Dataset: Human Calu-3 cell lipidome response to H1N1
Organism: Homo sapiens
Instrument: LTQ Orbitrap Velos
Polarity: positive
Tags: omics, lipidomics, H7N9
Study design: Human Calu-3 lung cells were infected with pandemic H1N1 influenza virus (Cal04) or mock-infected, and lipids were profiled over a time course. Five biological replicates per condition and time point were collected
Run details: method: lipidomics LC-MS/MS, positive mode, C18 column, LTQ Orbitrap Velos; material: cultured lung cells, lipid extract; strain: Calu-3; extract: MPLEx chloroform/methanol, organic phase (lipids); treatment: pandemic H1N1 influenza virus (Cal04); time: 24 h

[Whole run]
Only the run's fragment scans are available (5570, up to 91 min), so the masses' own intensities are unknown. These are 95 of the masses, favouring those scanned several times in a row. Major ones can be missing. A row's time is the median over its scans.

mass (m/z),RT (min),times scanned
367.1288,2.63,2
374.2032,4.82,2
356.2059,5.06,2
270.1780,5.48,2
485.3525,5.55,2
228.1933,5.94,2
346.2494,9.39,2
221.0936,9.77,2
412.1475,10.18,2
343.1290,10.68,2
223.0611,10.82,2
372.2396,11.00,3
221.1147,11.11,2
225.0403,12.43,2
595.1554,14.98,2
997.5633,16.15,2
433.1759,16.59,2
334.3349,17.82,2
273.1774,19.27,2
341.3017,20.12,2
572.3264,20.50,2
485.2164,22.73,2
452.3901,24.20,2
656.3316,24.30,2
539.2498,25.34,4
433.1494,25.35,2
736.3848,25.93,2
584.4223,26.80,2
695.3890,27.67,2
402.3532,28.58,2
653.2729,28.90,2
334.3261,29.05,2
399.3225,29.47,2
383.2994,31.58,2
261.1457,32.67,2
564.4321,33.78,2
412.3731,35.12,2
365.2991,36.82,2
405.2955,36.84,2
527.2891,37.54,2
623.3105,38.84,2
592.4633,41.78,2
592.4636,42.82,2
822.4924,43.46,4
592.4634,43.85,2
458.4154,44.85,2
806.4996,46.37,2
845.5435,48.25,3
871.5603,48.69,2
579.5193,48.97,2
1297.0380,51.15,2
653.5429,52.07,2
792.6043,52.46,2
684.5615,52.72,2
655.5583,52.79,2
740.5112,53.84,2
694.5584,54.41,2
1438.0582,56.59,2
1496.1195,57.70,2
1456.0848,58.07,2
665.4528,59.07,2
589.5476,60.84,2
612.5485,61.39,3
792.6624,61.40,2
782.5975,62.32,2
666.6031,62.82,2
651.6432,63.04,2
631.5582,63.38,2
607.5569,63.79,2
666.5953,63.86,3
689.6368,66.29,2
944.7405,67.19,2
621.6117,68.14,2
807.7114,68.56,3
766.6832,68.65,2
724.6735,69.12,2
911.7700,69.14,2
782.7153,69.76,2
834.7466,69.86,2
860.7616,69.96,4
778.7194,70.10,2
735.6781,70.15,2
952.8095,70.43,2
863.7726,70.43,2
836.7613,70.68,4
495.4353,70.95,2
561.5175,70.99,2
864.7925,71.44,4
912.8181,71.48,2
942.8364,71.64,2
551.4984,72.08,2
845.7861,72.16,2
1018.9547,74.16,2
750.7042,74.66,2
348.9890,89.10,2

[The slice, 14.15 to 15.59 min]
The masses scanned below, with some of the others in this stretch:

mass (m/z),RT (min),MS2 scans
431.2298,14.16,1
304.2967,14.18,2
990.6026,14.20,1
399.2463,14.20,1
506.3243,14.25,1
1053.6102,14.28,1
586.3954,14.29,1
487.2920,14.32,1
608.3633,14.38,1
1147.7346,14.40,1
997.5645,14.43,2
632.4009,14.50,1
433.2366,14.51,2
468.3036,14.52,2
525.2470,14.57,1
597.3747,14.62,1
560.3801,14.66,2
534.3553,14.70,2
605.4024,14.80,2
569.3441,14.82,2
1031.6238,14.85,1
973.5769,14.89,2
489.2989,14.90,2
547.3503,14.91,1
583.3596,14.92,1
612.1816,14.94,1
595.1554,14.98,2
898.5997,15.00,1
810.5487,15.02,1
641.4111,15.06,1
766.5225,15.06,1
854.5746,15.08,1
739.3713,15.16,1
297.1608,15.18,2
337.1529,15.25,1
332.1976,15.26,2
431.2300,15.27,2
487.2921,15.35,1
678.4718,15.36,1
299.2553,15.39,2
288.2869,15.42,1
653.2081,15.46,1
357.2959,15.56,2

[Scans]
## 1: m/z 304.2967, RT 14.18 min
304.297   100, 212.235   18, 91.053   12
[M]+ of C21H38N: Benzododecinium, CCCCCCCCCCCC[N+](C)(C)Cc1ccccc1, or an isomer much like it. Confidence 0.96.
Possible structures for C21H38N [M]+ (probability): Benzododecinium, CCCCCCCCCCCC[N+](C)(C)Cc1ccccc1 (0.49) | other (0.51)
Peak assignments: 304.297 C21H38N+ (precursor) | 212.235 C14H30N+ | 91.053 C7H7+

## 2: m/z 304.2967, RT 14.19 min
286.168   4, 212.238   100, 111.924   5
Best ion formula, uncertain: C21H38N+.

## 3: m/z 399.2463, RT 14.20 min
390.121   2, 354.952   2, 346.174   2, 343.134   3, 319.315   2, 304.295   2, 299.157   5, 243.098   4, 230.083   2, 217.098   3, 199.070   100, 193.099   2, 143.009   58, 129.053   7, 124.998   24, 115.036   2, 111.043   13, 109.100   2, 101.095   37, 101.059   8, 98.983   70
Likely Tri(butoxyethyl)phosphate, CCCCOCCOP(=O)(OCCOCCCC)OCCOCCCC or a close isomer (C18H39O7P, [M+H]+). Confidence 0.86.
Possible structures for C18H39O7P [M+H]+ (probability): Tri(butoxyethyl)phosphate, CCCCOCCOP(=O)(OCCOCCCC)OCCOCCCC (0.44) | other (0.56)
Peak assignments: 199.070 C6H16O5P+ | 143.009 C2H8O5P+ | 129.053 C6H9O3+ | 124.998 C2H6O4P+ | 111.043 C6H7O2+ | 101.095 C6H13O+ | 101.059 C5H9O2+ | 98.983 H4O4P+

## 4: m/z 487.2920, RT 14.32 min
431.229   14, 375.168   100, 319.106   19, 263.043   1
Likely formula C29H43O4P ([M+H]+, ion C29H44O4P+). Confidence 0.94.
Possible structures for C29H43O4P [M+H]+ (probability): CC(C)(C)c1cc2c(c(C(C)(C)C)c1)OP(=O)(O)Oc1c(cc(C(C)(C)C)cc1C(C)(C)C)C2 (0.48) | CC(C)(C)c1ccc2c(C(C)(C)C)c1Cc1c(C(C)(C)C)ccc(c1C(C)(C)C)OP(=O)(O)O2 (0.04) | COP1(=O)Oc2c(cc(C(C)(C)C)cc2C(C)(C)C)-c2cc(C(C)(C)C)cc(C(C)(C)C)c2O1 (0.04) | CC(C)(C)c1cc2c(c(C(C)(C)C)c1)Cc1c(cc(C(C)(C)C)cc1C(C)(C)C)OP(=O)(O)O2 (0.04) | other (0.40)
Peak assignments: 431.229 C25H36O4P+ | 375.168 C21H28O4P+ | 319.106 C17H20O4P+

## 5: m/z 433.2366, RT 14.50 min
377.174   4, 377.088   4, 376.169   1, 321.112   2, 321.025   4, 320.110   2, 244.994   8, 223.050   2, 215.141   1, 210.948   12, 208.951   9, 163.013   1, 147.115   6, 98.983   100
Fragments with one fitting formula: 147.115 C11H15+. Formula candidates: C19H38NaO9+ 0.13. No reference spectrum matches.

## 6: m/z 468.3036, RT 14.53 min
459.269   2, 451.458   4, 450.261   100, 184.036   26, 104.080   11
The ion is C22H47NO7P+. This scan alone may not settle the call. Much of the strong signal is not assigned to this ion.

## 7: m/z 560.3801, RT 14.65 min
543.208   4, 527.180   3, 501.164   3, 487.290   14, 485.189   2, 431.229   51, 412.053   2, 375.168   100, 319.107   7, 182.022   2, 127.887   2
Formula candidates: C33H55NO4P+ 0.11. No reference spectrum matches.

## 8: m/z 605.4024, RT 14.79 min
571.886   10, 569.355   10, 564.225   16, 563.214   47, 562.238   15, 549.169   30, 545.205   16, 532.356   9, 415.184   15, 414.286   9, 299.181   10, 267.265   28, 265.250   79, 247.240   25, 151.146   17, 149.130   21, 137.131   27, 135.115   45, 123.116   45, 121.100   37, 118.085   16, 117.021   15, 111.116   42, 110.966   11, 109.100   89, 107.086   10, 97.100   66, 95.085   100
Fragments with one fitting formula: 151.146 C11H19+, 149.130 C11H17+, 137.131 C10H17+, 135.115 C10H15+, 123.116 C9H15+, 121.100 C9H13+, 118.085 C5H12NO2+, 111.116 C8H15+, 109.100 C8H13+, 97.100 C7H13+, 95.085 C7H11+. No formula scored well. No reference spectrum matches.

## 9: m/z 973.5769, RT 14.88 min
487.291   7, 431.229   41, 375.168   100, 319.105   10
Best ion formula, uncertain: C58H87O8P2+. Confidence 0.83.
Peak assignments: 431.229 C25H36O4P+ | 375.168 C21H28O4P+ | 319.105 C17H20O4P+

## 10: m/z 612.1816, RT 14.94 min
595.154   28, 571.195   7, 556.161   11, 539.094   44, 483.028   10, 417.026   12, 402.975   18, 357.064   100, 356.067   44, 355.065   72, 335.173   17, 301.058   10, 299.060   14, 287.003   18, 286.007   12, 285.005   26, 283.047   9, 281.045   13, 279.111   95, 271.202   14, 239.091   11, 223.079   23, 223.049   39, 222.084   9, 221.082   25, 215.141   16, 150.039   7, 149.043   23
Precursor loses NH3 to 595.154. Fragments with one fitting formula: 149.043 C5H9O5+. No formula scored well. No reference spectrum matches.

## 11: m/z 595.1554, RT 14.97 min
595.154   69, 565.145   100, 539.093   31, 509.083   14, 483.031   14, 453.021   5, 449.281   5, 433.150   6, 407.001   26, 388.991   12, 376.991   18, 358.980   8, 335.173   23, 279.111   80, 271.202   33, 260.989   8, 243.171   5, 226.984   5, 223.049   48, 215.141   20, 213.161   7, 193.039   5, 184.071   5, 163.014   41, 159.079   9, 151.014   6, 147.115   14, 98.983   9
Level 4: C23H30ClF2N4O10+.
Peak assignments: 595.154 C23H30ClF2N4O10+ (precursor) | 565.145 C22H28ClF2N4O9+ | 539.093 C19H22ClF2N4O10+ | 509.083 C18H20ClF2N4O9+ | 483.031 C15H14ClF2N4O10+ | 453.021 C14H12ClF2N4O9+ | 407.001 C9H10ClF2N4O10+ | 388.991 C9H8ClF2N4O9+ | 376.991 C8H8ClF2N4O9+ | 271.202 C19H27O+ | 243.171 C17H23O+ | 215.141 C15H19O+ | 213.161 C16H21+ | 159.079 C11H11O+ | 147.115 C11H15+ | 98.983 CH4ClO3+

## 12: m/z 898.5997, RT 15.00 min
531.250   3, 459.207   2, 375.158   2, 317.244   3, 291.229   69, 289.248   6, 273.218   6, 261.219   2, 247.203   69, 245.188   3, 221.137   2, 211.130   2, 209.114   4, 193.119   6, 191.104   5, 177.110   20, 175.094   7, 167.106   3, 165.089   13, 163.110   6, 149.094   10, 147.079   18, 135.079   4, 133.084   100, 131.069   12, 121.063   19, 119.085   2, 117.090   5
Tentatively CCCCCCCCCc1ccc(OCCOCCOCCOCCOCCOCCOCCOCCOCCOCCOCCOCCOCCOCCOCCO)cc1 or a related isomer (C45H84O16, [M+NH4]+). Confidence 0.52.
Possible structures for C45H84O16 [M+NH4]+ (probability): CCCCCCCCCc1ccc(OCCOCCOCCOCCOCCOCCOCCOCCOCCOCCOCCOCCOCCOCCOCCO)cc1 (0.13) | CCCCCC(C)(CC)c1ccc(OCCOCCOCCOCCOCCOCCOCCOCCOCCOCCOCCOCCOCCOCCOCCO)cc1 (0.04) | other (0.83)
Peak assignments: 291.229 C19H31O2+ | 273.218 C19H29O+ | 247.203 C17H27O+ | 209.114 C12H17O3+ | 193.119 C12H17O2+ | 191.104 C12H15O2+ | 177.110 C8H17O4+ | 175.094 C8H15O4+ | 165.089 C10H13O2+ | 163.110 C11H15O+ | 149.094 C10H13O+ | 147.079 C10H11O+ | 135.079 C9H11O+ | 133.084 C6H13O3+ | 131.069 C6H11O3+ | 121.063 C8H9O+ | 117.090 C6H13O2+

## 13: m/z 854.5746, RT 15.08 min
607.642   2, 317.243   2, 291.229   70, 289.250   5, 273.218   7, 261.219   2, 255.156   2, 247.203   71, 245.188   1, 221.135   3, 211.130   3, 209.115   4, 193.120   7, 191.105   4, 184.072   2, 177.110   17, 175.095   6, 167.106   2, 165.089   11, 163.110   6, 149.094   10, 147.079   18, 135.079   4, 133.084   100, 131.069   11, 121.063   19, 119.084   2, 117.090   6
Tentatively CCCCCCCCCc1ccc(OCCOCCOCCOCCOCCOCCOCCOCCOCCOCCOCCOCCOCCOCCO)cc1 or a related isomer (C43H80O15, [M+NH4]+). Confidence 0.52. Likely class: Phenol ethers.
Possible structures for C43H80O15 [M+NH4]+ (probability): CCCCCCCCCc1ccc(OCCOCCOCCOCCOCCOCCOCCOCCOCCOCCOCCOCCOCCOCCO)cc1 (0.12) | CCC(C)CCC(CC)c1ccc(OCCOCCOCCOCCOCCOCCOCCOCCOCCOCCOCCOCCOCCOCCO)cc1 (0.04) | CCCCCCC(C)(C)c1ccc(OCCOCCOCCOCCOCCOCCOCCOCCOCCOCCOCCOCCOCCOCCO)cc1 (0.03) | other (0.81)
Peak assignments: 291.229 C19H31O2+ | 289.250 C20H33O+ | 273.218 C19H29O+ | 247.203 C17H27O+ | 209.115 C12H17O3+ | 193.120 C12H17O2+ | 191.105 C12H15O2+ | 177.110 C8H17O4+ | 175.095 C8H15O4+ | 165.089 C10H13O2+ | 163.110 C11H15O+ | 149.094 C10H13O+ | 147.079 C10H11O+ | 133.084 C6H13O3+ | 131.069 C6H11O3+ | 121.063 C8H9O+ | 117.090 C6H13O2+

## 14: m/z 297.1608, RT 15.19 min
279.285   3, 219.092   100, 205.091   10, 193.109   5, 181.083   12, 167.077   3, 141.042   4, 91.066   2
The ion is C23H21+. This scan alone may not settle the call. Much of the strong signal is not assigned to this ion.

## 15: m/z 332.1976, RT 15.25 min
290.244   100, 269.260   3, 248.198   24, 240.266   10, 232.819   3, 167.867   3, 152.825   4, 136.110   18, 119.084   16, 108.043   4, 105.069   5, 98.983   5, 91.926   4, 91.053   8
Fragments with one fitting formula: 136.110 C9H14N+, 119.084 C9H11+, 91.053 C7H7+. No formula scored well. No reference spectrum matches.

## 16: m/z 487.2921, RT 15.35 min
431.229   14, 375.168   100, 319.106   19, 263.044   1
Likely formula C29H43O4P ([M+H]+, ion C29H44O4P+). Confidence 0.94.
Possible structures for C29H43O4P [M+H]+ (probability): CC(C)(C)c1cc2c(c(C(C)(C)C)c1)OP(=O)(O)Oc1c(cc(C(C)(C)C)cc1C(C)(C)C)C2 (0.48) | CC(C)(C)c1ccc2c(C(C)(C)C)c1Cc1c(C(C)(C)C)ccc(c1C(C)(C)C)OP(=O)(O)O2 (0.04) | COP1(=O)Oc2c(cc(C(C)(C)C)cc2C(C)(C)C)-c2cc(C(C)(C)C)cc(C(C)(C)C)c2O1 (0.04) | CC(C)(C)c1cc2c(c(C(C)(C)C)c1)Cc1c(cc(C(C)(C)C)cc1C(C)(C)C)OP(=O)(O)O2 (0.04) | other (0.40)
Peak assignments: 431.229 C25H36O4P+ | 375.168 C21H28O4P+ | 319.106 C17H20O4P+

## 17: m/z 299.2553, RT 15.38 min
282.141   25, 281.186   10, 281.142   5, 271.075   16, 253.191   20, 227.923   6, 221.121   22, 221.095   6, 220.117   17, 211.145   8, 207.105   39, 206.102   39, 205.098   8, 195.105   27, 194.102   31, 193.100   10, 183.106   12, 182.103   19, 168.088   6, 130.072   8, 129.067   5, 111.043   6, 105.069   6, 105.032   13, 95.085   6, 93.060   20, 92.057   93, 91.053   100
Best ion formula, uncertain: C18H35O3+. Another ion of the same compound would help confirm this. Much of the strong signal is not assigned to this ion.

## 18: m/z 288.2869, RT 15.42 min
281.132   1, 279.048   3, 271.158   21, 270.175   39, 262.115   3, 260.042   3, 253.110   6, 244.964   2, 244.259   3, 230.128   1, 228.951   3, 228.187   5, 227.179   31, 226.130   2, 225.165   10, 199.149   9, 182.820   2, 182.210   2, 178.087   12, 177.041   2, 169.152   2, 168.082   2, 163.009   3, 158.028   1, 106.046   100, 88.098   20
Best ion formula, uncertain: C17H38NO2+. Much of the strong signal is not assigned to this ion.

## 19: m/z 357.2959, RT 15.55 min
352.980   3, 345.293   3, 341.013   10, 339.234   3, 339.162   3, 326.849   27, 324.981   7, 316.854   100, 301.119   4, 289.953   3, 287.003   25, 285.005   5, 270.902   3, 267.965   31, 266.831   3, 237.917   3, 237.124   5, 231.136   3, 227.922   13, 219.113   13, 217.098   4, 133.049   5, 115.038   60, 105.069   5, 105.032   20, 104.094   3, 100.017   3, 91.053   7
Best ion formula, uncertain: C21H41O4+.

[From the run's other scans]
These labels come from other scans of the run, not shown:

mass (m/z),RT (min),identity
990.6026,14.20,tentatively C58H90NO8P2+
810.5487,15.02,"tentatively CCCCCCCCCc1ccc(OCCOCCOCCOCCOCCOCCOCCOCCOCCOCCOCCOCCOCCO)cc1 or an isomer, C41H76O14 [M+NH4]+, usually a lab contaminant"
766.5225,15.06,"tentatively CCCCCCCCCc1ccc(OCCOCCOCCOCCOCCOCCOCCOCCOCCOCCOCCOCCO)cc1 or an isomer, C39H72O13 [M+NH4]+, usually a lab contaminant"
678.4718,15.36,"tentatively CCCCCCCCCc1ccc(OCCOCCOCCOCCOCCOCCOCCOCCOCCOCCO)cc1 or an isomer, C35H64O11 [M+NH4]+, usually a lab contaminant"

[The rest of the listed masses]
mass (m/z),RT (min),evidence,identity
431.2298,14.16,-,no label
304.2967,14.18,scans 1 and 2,"Benzododecinium or an isomer, C21H38N [M]+, usually a lab contaminant"
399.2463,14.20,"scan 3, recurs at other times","likely Tri(butoxyethyl)phosphate or an isomer, C18H39O7P [M+H]+, usually a lab contaminant (perhaps background, or a peak's tail)"
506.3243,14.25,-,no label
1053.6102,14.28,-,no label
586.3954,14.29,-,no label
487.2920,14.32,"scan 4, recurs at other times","probably C29H43O4P [M+H]+ (perhaps background, or a peak's tail)"
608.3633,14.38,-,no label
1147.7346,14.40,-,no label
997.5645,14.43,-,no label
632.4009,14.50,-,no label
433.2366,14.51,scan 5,no label
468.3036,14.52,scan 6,probably C22H47NO7P+ (the spectrum may be mixed)
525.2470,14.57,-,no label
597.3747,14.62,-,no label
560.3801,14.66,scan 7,no label
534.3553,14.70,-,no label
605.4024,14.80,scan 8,no label
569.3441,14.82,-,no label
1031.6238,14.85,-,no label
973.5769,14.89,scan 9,tentatively C58H87O8P2+
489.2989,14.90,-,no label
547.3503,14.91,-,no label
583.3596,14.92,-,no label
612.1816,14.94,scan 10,no label
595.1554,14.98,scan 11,C23H30ClF2N4O10+
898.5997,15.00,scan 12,"tentatively CCCCCCCCCc1ccc(OCCOCCOCCOCCOCCOCCOCCOCCOCCOCCOCCOCCOCCOCCOCCO)cc1 or an isomer, C45H84O16 [M+NH4]+, usually a lab contaminant"
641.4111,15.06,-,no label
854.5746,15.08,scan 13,"tentatively CCCCCCCCCc1ccc(OCCOCCOCCOCCOCCOCCOCCOCCOCCOCCOCCOCCOCCOCCO)cc1 or an isomer, C43H80O15 [M+NH4]+, usually a lab contaminant"
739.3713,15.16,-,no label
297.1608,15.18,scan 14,probably C23H21+ (the spectrum may be mixed)
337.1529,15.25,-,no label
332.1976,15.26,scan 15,no label
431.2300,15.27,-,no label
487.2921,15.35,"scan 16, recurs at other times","probably C29H43O4P [M+H]+ (perhaps background, or a peak's tail)"
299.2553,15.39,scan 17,tentatively C18H35O3+ (the spectrum may be mixed)
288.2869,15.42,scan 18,tentatively C17H38NO2+ (the spectrum may be mixed)
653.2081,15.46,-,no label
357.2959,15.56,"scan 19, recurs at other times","tentatively C21H41O4+ (perhaps background, or a peak's tail)"